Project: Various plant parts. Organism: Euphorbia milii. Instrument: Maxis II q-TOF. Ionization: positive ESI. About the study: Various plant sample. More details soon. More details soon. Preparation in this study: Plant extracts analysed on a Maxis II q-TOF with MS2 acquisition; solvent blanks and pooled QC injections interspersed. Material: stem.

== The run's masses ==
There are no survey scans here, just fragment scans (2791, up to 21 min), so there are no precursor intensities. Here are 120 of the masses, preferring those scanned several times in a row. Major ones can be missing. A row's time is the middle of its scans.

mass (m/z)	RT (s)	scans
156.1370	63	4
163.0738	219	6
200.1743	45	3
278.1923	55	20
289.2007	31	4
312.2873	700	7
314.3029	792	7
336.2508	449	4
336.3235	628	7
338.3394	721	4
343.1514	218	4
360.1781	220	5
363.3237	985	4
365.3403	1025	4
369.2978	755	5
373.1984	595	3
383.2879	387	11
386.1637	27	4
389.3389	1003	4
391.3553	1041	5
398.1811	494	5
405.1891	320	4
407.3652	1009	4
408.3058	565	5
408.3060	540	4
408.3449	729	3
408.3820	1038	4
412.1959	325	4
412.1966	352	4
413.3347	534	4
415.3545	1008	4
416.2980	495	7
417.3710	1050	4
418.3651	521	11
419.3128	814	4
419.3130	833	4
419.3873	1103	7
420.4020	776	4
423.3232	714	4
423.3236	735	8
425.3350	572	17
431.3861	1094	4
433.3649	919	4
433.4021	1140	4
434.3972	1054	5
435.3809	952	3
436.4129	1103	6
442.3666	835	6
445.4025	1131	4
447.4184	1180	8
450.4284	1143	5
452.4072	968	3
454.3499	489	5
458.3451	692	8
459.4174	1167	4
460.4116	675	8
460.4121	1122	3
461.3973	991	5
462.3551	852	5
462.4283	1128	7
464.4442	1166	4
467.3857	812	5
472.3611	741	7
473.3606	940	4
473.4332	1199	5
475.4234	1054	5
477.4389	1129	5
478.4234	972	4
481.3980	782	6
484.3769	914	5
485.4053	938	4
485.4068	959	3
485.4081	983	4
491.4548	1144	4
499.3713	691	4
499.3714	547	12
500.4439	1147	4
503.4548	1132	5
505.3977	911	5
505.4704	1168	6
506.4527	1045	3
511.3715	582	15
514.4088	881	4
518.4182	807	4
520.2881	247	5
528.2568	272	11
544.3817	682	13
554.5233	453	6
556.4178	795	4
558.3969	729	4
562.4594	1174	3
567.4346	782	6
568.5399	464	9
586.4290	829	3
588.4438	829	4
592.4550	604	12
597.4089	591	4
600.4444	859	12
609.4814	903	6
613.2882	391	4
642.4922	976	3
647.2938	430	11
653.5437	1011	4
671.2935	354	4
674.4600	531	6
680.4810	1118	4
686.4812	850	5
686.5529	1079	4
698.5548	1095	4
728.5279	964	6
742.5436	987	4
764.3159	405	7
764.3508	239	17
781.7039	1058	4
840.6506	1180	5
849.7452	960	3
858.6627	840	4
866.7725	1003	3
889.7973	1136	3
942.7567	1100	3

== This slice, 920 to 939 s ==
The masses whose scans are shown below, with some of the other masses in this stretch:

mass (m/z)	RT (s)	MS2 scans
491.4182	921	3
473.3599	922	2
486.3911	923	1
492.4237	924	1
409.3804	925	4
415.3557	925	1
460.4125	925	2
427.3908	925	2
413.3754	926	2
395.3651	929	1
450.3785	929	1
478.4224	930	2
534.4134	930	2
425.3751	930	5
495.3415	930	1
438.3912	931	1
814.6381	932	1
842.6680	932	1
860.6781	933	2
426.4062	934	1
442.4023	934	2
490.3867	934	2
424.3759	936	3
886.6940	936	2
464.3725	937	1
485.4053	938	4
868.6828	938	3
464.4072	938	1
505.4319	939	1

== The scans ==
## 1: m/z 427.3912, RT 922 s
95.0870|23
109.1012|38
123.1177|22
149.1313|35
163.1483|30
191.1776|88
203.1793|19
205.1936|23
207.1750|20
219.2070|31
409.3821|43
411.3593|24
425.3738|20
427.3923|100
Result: Composition C30H51O+; not identified further. Likely class: Prenol lipids.
Peak formulas, by exact mass:
- m/z 95.0870 C7H11+
- m/z 109.1012 C8H13+
- m/z 123.1177 C9H15+
- m/z 149.1313 C11H17+
- m/z 163.1483 C12H19+
- m/z 191.1776 C14H23+
- m/z 203.1793 C15H23+
- m/z 205.1936 C15H25+
- m/z 207.1750 C14H23O+
- m/z 409.3821 C30H49+ (loss of H2O)
- m/z 411.3593 C29H47O+ (loss of CH4)
- m/z 427.3923 C30H51O+ precursor

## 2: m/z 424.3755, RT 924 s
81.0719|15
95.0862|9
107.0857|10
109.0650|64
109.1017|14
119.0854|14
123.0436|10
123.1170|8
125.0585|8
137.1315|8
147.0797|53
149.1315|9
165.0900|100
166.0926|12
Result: Small ions: 109.1017 C8H13+, 95.0862 C7H11+. Candidate ion formulas, none certain: C26H50NO3+ 0.49. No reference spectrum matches.

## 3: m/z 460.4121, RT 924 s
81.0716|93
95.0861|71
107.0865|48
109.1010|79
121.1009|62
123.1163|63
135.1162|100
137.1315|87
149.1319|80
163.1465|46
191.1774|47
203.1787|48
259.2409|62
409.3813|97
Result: Ion C30H54NO2+, likely [M+NH4]+ of C30H50O2; structure open. Likely class: Prenol lipids.
Peak formulas, by exact mass:
- m/z 81.0716 C6H9+
- m/z 95.0861 C7H11+
- m/z 107.0865 C8H11+
- m/z 109.1010 C8H13+
- m/z 121.1009 C9H13+
- m/z 123.1163 C9H15+
- m/z 135.1162 C10H15+
- m/z 137.1315 C10H17+
- m/z 149.1319 C11H17+
- m/z 163.1465 C12H19+
- m/z 191.1774 C14H23+
- m/z 203.1787 C15H23+
- m/z 259.2409 C19H31+
Possible structures for C30H50O2 [M+NH4]+ (probability):
- CC(C)=CCCC(C)=CCCC(C)=CCCC=C(C)CCC=C(C)CC=CC(C)(C)OO: 0.10
- C=C(C)C(CCC(C)=CCCC(C)=CCCC=C(C)CCC=C(C)CCC=C(C)C)OO: 0.03
- C=C(CCC=C(C)CCC=C(C)C)C(CCC=C(C)CCC=C(C)CCC=C(C)C)OO: 0.03
- C=C(CCC=C(C)C)C(CCC(C)=CCCC=C(C)CCC=C(C)CCC=C(C)C)OO: 0.03
- none of these: 0.81

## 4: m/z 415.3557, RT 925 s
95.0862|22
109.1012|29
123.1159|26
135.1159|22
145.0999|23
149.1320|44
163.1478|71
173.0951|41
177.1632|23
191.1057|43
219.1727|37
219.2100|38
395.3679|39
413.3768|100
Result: Ion formula probably C28H47O2+. A better scan would help confirm this.
Peak formulas, by exact mass:
- m/z 95.0862 C7H11+
- m/z 109.1012 C8H13+
- m/z 123.1159 C9H15+
- m/z 135.1159 C10H15+
- m/z 145.0999 C11H13+
- m/z 149.1320 C11H17+
- m/z 163.1478 C12H19+
- m/z 173.0951 C12H13O+
- m/z 177.1632 C13H21+
- m/z 191.1057 C12H15O2+
- m/z 219.1727 C15H23O+
- m/z 219.2100 C16H27+
Possible structures for C28H46O2 [M+H]+ (probability):
- C=CC(C)(O)CCC(C)C1CCC2C3CC=C4CC(C)(O)CCC4(C)C3CCC12C: 0.06
- Cholesterol Formate, CC(C)CCCC(C)C1CCC2C3CC=C4CC(OC=O)CCC4(C)C3CCC12C: 0.04
- none of these: 0.90

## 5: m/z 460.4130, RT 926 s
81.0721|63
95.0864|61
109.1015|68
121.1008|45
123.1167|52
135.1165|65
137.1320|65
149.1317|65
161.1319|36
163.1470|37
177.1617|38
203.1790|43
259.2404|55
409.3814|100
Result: Ion C30H54NO2+, likely [M+NH4]+ of C30H50O2; structure open. Likely class: Prenol lipids.
Peak formulas, by exact mass:
- m/z 95.0864 C7H11+
- m/z 109.1015 C8H13+
- m/z 121.1008 C9H13+
- m/z 123.1167 C9H15+
- m/z 135.1165 C10H15+
- m/z 137.1320 C10H17+
- m/z 149.1317 C11H17+
- m/z 161.1319 C12H17+
- m/z 163.1470 C12H19+
- m/z 177.1617 C13H21+
- m/z 203.1790 C15H23+
- m/z 259.2404 C19H31+
Possible structures for C30H50O2 [M+NH4]+ (probability):
- CC(C)=CCCC(C)=CCCC(C)=CCCC=C(C)CCC=C(C)CC=CC(C)(C)OO: 0.10
- C=C(C)C(CCC(C)=CCCC(C)=CCCC=C(C)CCC=C(C)CCC=C(C)C)OO: 0.03
- C=C(CCC=C(C)CCC=C(C)C)C(CCC=C(C)CCC=C(C)CCC=C(C)C)OO: 0.03
- C=C(CCC=C(C)C)C(CCC(C)=CCCC=C(C)CCC=C(C)CCC=C(C)C)OO: 0.03
- none of these: 0.81

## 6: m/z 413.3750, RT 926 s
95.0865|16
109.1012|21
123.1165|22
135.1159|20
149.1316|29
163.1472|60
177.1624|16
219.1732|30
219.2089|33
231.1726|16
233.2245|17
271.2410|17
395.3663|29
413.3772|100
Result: Ion C29H49O+, likely [M+H]+ of C29H48O; structure open.
Peak formulas, by exact mass:
- m/z 95.0865 C7H11+
- m/z 109.1012 C8H13+
- m/z 123.1165 C9H15+
- m/z 135.1159 C10H15+
- m/z 149.1316 C11H17+
- m/z 163.1472 C12H19+
- m/z 177.1624 C13H21+
- m/z 219.1732 C15H23O+
- m/z 219.2089 C16H27+
- m/z 231.1726 C16H23O+
- m/z 233.2245 C17H29+
- m/z 271.2410 C20H31+
- m/z 395.3663 C29H47+ (loss of H2O)
- m/z 413.3772 C29H49O+ precursor

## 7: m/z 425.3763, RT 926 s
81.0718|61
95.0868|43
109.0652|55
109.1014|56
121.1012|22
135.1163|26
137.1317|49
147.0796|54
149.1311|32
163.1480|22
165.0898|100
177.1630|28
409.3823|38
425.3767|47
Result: Ion formula probably C30H49O+.
Peak formulas, by exact mass:
- m/z 95.0868 C7H11+
- m/z 109.0652 C7H9O+
- m/z 109.1014 C8H13+
- m/z 121.1012 C9H13+
- m/z 135.1163 C10H15+
- m/z 137.1317 C10H17+
- m/z 147.0796 C10H11O+
- m/z 149.1311 C11H17+
- m/z 163.1480 C12H19+
- m/z 177.1630 C13H21+
- m/z 425.3767 C30H49O+ precursor

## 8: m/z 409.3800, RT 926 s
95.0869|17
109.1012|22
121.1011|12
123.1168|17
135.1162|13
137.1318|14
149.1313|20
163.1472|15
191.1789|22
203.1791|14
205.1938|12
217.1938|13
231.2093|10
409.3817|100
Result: Composition C30H49+; not identified further.
Peak formulas, by exact mass:
- m/z 95.0869 C7H11+
- m/z 109.1012 C8H13+
- m/z 121.1011 C9H13+
- m/z 123.1168 C9H15+
- m/z 135.1162 C10H15+
- m/z 137.1318 C10H17+
- m/z 149.1313 C11H17+
- m/z 163.1472 C12H19+
- m/z 191.1789 C14H23+
- m/z 203.1791 C15H23+
- m/z 205.1938 C15H25+
- m/z 217.1938 C16H25+
- m/z 231.2093 C17H27+
- m/z 409.3817 C30H49+ precursor

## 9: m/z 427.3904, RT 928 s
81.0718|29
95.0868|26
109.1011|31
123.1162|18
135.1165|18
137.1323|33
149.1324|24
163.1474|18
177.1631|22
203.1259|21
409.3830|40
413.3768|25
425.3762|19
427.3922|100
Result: Composition C30H51O+; not identified further. Likely class: Prenol lipids.
Peak formulas, by exact mass:
- m/z 95.0868 C7H11+
- m/z 109.1011 C8H13+
- m/z 123.1162 C9H15+
- m/z 135.1165 C10H15+
- m/z 137.1323 C10H17+
- m/z 149.1324 C11H17+
- m/z 163.1474 C12H19+
- m/z 177.1631 C13H21+
- m/z 409.3830 C30H49+ (loss of H2O)
- m/z 413.3768 C29H49O+ (loss of CH2)
- m/z 427.3922 C30H51O+ precursor

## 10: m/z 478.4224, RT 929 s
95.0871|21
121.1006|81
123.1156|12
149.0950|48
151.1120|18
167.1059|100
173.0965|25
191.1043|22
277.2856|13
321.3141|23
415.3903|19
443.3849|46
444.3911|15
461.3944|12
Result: Ion formula probably C30H56NO3+.
Peak formulas, by exact mass:
- m/z 95.0871 C7H11+
- m/z 121.1006 C9H13+
- m/z 123.1156 C9H15+
- m/z 149.0950 C10H13O+
- m/z 151.1120 C10H15O+
- m/z 167.1059 C10H15O2+
- m/z 173.0965 C12H13O+
- m/z 191.1043 C12H15O2+
- m/z 277.2856 C20H37+
- m/z 321.3141 C22H41O+
- m/z 415.3903 C29H51O+ (loss of CH5NO2)
- m/z 443.3849 C30H51O2+ (loss of H2O + NH3)
- m/z 461.3944 C30H53O3+ (loss of NH3)

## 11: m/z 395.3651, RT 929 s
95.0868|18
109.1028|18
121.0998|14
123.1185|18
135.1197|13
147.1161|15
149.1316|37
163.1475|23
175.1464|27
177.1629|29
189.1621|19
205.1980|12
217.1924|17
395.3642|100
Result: Elutes with scan 6, and the two masses fit one molecule, C29H48O, as [M+H]+ there and [M+H-H2O]+ here. The ion is then C29H47+.
Peak formulas, by exact mass:
- m/z 95.0868 C7H11+
- m/z 109.1028 C8H13+
- m/z 121.0998 C9H13+
- m/z 123.1185 C9H15+
- m/z 147.1161 C11H15+
- m/z 149.1316 C11H17+
- m/z 163.1475 C12H19+
- m/z 175.1464 C13H19+
- m/z 177.1629 C13H21+
- m/z 189.1621 C14H21+
- m/z 217.1924 C16H25+
- m/z 395.3642 C29H47+ precursor

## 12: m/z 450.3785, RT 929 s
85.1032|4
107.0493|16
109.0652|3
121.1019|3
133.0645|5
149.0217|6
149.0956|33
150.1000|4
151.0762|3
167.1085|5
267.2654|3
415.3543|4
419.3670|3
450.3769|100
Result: Small ions: 121.1019 C9H13+. Formula: undetermined. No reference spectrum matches.

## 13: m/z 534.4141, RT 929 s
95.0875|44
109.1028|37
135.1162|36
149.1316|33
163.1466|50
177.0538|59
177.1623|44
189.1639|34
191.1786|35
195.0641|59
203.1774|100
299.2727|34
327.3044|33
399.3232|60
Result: Ion formula probably C32H56NO5+.
Peak formulas, by exact mass:
- m/z 109.1028 C8H13+
- m/z 135.1162 C10H15+
- m/z 149.1316 C11H17+
- m/z 163.1466 C12H19+
- m/z 177.0538 C10H9O3+
- m/z 177.1623 C13H21+
- m/z 189.1639 C14H21+
- m/z 191.1786 C14H23+
- m/z 195.0641 C10H11O4+
- m/z 203.1774 C15H23+
- m/z 299.2727 C22H35+
- m/z 327.3044 C24H39+
- m/z 399.3232 C27H43O2+
Possible structures for C32H52O5 [M+NH4]+ (probability):
- 22-Acetylpriverogenin B, CC(=O)OC1CC(C)(C)CC2C13COC21CCC2C4(C)CCC(O)C(C)(C)C4CCC2(C)C1(C)CC3O: 0.04
- CC1(C)CCC2(C(=O)OCCO)CCC3(C)C(=CCC4C5(C)CCC(O)C(C)(CO)C5CCC43C)C2C1: 0.03
- CC(=O)OC1CCC2(C)C(CCC3(C)C2CCC2C4C(C(C)CO)CCC4(C(=O)O)CCC23C)C1(C)C: 0.03
- none of these: 0.90

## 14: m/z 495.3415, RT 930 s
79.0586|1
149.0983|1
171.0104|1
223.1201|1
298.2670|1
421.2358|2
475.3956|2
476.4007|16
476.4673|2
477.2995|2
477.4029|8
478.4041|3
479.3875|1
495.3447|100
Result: Ion formula probably C30H48NaO4+. Another ion of the same compound would help confirm this.

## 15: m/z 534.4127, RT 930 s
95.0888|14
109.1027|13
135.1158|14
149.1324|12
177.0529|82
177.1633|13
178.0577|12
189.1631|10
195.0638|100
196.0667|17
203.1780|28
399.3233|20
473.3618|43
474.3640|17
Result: Ion formula probably C32H56NO5+.
Peak formulas, by exact mass:
- m/z 109.1027 C8H13+
- m/z 135.1158 C10H15+
- m/z 149.1324 C11H17+
- m/z 177.0529 C10H9O3+
- m/z 177.1633 C13H21+
- m/z 189.1631 C14H21+
- m/z 195.0638 C10H11O4+
- m/z 203.1780 C15H23+
- m/z 399.3233 C27H43O2+
- m/z 473.3618 C30H49O4+ (loss of C2H7NO)

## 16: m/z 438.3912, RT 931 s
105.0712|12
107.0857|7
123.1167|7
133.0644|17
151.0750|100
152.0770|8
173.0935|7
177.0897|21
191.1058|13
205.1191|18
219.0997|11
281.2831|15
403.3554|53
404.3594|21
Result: Precursor loses H2O + NH3 to 403.3554. Candidate ion formulas, none certain: C27H52NO3+ 0.45. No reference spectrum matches.

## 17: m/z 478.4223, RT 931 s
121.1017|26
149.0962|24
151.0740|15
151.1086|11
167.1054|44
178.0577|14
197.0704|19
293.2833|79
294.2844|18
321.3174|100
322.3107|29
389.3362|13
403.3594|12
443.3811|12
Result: Precursor loses H2O + NH3 to 443.3811. Small ions: 121.1017 C9H13+. Candidate ion formulas, none certain: C30H56NO3+ 0.39. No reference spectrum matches.

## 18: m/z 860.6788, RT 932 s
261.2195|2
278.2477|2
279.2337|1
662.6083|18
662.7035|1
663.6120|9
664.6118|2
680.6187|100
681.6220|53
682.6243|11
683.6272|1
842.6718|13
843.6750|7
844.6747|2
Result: Tentatively the lipid HexCer 42:1;O5 (C48H93NO11, [M+H]+).
Peak formulas, by exact mass:
- m/z 662.6083 C42H80NO4+
- m/z 680.6187 C42H82NO5+
- m/z 681.6220 C46H81O3+
- m/z 842.6718 C48H92NO10+ (loss of H2O)

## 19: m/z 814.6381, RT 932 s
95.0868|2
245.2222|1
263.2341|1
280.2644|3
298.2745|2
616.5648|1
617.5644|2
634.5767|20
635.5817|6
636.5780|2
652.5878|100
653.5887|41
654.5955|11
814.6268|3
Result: Tentatively the lipid HexCer 40:2;O4 (C46H87NO10, [M+H]+).
Peak formulas, by exact mass:
- m/z 634.5767 C40H76NO4+
- m/z 652.5878 C40H78NO5+

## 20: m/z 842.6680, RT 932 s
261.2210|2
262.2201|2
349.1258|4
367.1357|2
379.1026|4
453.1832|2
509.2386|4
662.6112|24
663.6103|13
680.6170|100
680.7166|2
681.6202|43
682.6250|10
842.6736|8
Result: Appears at about the same time as scan 18, and together they fit one molecule, C48H93NO11, as [M+H]+ there and [M+H-H2O]+ here. That would make the ion C48H92NO10+.
Peak formulas, by exact mass:
- m/z 662.6112 C42H80NO4+
- m/z 663.6103 C46H79O2+
- m/z 680.6170 C42H82NO5+
- m/z 842.6736 C48H92NO10+ precursor

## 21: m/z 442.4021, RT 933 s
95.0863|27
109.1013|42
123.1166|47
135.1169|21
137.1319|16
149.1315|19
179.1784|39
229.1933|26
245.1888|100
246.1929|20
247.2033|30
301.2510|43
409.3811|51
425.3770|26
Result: Ion formula probably C30H52NO+.
Peak formulas, by exact mass:
- m/z 95.0863 C7H11+
- m/z 109.1013 C8H13+
- m/z 123.1166 C9H15+
- m/z 135.1169 C10H15+
- m/z 137.1319 C10H17+
- m/z 149.1315 C11H17+
- m/z 179.1784 C13H23+
- m/z 229.1933 C17H25+
- m/z 245.1888 C17H25O+
- m/z 247.2033 C17H27O+
- m/z 301.2510 C21H33O+
- m/z 425.3770 C30H49O+ (loss of NH3)

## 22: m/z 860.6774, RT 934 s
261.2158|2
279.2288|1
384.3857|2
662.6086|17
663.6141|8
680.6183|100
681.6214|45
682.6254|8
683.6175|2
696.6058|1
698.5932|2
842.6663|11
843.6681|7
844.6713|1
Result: Tentatively the lipid HexCer 42:1;O5 (C48H93NO11, [M+H]+).
Peak formulas, by exact mass:
- m/z 662.6086 C42H80NO4+
- m/z 680.6183 C42H82NO5+
- m/z 842.6663 C48H92NO10+ (loss of H2O)

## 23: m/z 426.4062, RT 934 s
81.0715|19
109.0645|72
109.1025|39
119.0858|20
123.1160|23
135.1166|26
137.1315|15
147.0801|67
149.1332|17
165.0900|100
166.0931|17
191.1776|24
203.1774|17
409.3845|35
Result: Ion formula probably C30H52N+. Another ion of the same compound would help confirm this.
Peak formulas, by exact mass:
- m/z 81.0715 C6H9+
- m/z 109.1025 C8H13+
- m/z 119.0858 C9H11+
- m/z 123.1160 C9H15+
- m/z 135.1166 C10H15+
- m/z 137.1315 C10H17+
- m/z 149.1332 C11H17+
- m/z 191.1776 C14H23+
- m/z 203.1774 C15H23+
- m/z 409.3845 C30H49+ (loss of NH3)

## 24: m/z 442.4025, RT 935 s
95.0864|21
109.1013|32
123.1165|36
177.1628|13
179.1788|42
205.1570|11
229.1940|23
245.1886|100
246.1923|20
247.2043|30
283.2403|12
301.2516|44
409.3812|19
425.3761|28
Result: Ion formula probably C30H52NO+.
Peak formulas, by exact mass:
- m/z 95.0864 C7H11+
- m/z 109.1013 C8H13+
- m/z 123.1165 C9H15+
- m/z 177.1628 C13H21+
- m/z 179.1788 C13H23+
- m/z 205.1570 C14H21O+
- m/z 229.1940 C17H25+
- m/z 245.1886 C17H25O+
- m/z 247.2043 C17H27O+
- m/z 283.2403 C21H31+
- m/z 301.2516 C21H33O+
- m/z 425.3761 C30H49O+ (loss of NH3)

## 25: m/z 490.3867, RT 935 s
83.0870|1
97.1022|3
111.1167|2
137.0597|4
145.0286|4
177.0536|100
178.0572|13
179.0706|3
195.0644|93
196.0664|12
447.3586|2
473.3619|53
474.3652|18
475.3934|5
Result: Ion C30H52NO4+, likely [M+NH4]+ of C30H48O4; structure open.
Peak formulas, by exact mass:
- m/z 137.0597 C8H9O2+
- m/z 177.0536 C10H9O3+
- m/z 195.0644 C10H11O4+
- m/z 473.3619 C30H49O4+ (loss of NH3)
Possible structures for C30H48O4 [M+NH4]+ (probability):
- COc1cc(C=CC(=O)OCC=C(C)CCCC(C)CCCC(C)CCCC(C)C)ccc1O (in silico): 0.13
- none of these: 0.87

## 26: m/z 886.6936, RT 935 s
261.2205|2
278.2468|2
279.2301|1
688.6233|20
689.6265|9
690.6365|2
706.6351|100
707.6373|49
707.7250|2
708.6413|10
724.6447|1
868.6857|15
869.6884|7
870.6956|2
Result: Likely the lipid HexCer 44:2;O5 (C50H95NO11, [M+H]+).
Peak formulas, by exact mass:
- m/z 688.6233 C44H82NO4+
- m/z 706.6351 C44H84NO5+
- m/z 868.6857 C50H94NO10+ (loss of H2O)

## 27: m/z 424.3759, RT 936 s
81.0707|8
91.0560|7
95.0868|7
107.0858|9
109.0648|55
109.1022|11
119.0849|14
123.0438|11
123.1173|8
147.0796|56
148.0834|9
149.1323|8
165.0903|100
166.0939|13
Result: Small ions: 123.1173 C9H15+, 109.1022 C8H13+, 107.0858 C8H11+, 95.0868 C7H11+, 81.0707 C6H9+. Candidate ion formulas, none certain: C26H50NO3+ 0.44. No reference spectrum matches.

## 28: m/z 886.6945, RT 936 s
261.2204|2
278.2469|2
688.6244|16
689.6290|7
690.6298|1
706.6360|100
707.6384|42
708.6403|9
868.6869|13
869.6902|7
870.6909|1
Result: Likely the lipid HexCer 44:2;O5 (C50H95NO11, [M+H]+).
Peak formulas, by exact mass:
- m/z 688.6244 C44H82NO4+
- m/z 706.6360 C44H84NO5+
- m/z 868.6869 C50H94NO10+ (loss of H2O)

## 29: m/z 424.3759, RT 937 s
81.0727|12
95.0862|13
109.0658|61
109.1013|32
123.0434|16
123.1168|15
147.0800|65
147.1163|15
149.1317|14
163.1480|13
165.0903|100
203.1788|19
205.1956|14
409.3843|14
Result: Candidate ion formulas, none certain: C26H50NO3+ 0.59. If right, neutral C26H49NO3, [M+H]+. If C26H50NO3+: peaks explained: 205.1956 C15H25+, 203.1788 C15H23+, 165.0903 C10H13O2+, 163.1480 C12H19+, 149.1317 C11H17+, 147.1163 C11H15+, 147.0800 C10H11O+, 123.1168 C9H15+, 123.0434 C7H7O2+, 109.1013 C8H13+, 109.0658 C7H9O+, 95.0862 C7H11+. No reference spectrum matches.

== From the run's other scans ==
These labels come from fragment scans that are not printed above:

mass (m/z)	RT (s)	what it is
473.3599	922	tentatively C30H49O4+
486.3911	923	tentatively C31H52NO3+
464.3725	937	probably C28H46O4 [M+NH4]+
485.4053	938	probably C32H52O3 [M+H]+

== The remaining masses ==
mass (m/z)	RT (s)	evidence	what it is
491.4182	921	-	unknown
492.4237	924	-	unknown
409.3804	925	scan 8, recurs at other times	C30H49+ (perhaps background, or a peak's tail)
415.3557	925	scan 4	tentatively C28H47O2+
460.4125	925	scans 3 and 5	probably C30H50O2 [M+NH4]+
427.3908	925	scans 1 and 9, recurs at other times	C30H51O+ (perhaps background, or a peak's tail)
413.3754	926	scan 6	probably C29H48O [M+H]+
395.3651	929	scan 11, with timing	probably [M+H-H2O]+ of the molecule that gives 413.3754 (C29H48O)
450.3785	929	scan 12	unknown
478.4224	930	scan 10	tentatively C30H56NO3+
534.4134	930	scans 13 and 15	tentatively C32H56NO5+
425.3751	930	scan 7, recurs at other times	tentatively C30H49O+ (perhaps background, or a peak's tail)
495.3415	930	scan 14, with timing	probably [M+Na]+ of the molecule that gives 490.3867 (C30H48O4)
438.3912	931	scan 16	unknown
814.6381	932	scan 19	tentatively HexCer 40:2;O4, C46H87NO10 [M+H]+
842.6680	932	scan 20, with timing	probably [M+H-H2O]+ of the molecule that gives 860.6781 (tentatively HexCer 42:1;O5)
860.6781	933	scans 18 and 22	tentatively HexCer 42:1;O5, C48H93NO11 [M+H]+
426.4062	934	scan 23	tentatively C30H52N+
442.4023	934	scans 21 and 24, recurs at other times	tentatively C30H52NO+ (perhaps background, or a peak's tail)
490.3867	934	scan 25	probably C30H48O4 [M+NH4]+
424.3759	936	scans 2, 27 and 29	unknown
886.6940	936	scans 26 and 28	likely HexCer 44:2;O5, C50H95NO11 [M+H]+
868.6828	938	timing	probably [M+H-H2O]+ of the molecule that gives 886.6940 (likely HexCer 44:2;O5)
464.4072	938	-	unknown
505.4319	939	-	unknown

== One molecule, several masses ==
- At 926 s, 2 masses probably come from one molecule, C29H48O: 413.3754 [M+H]+ and 395.3651 [M+H-H2O]+.
- At 933 s, 2 masses probably come from one molecule, tentatively HexCer 42:1;O5 (C48H93NO11): 860.6781 [M+H]+ and 842.6680 [M+H-H2O]+.
- At 934 s, 2 masses probably come from one molecule, C30H48O4: 490.3867 [M+NH4]+ and 495.3415 [M+Na]+.
- At 936 s, 2 masses probably come from one molecule, likely HexCer 44:2;O5 (C50H95NO11): 886.6940 [M+H]+ and 868.6828 [M+H-H2O]+.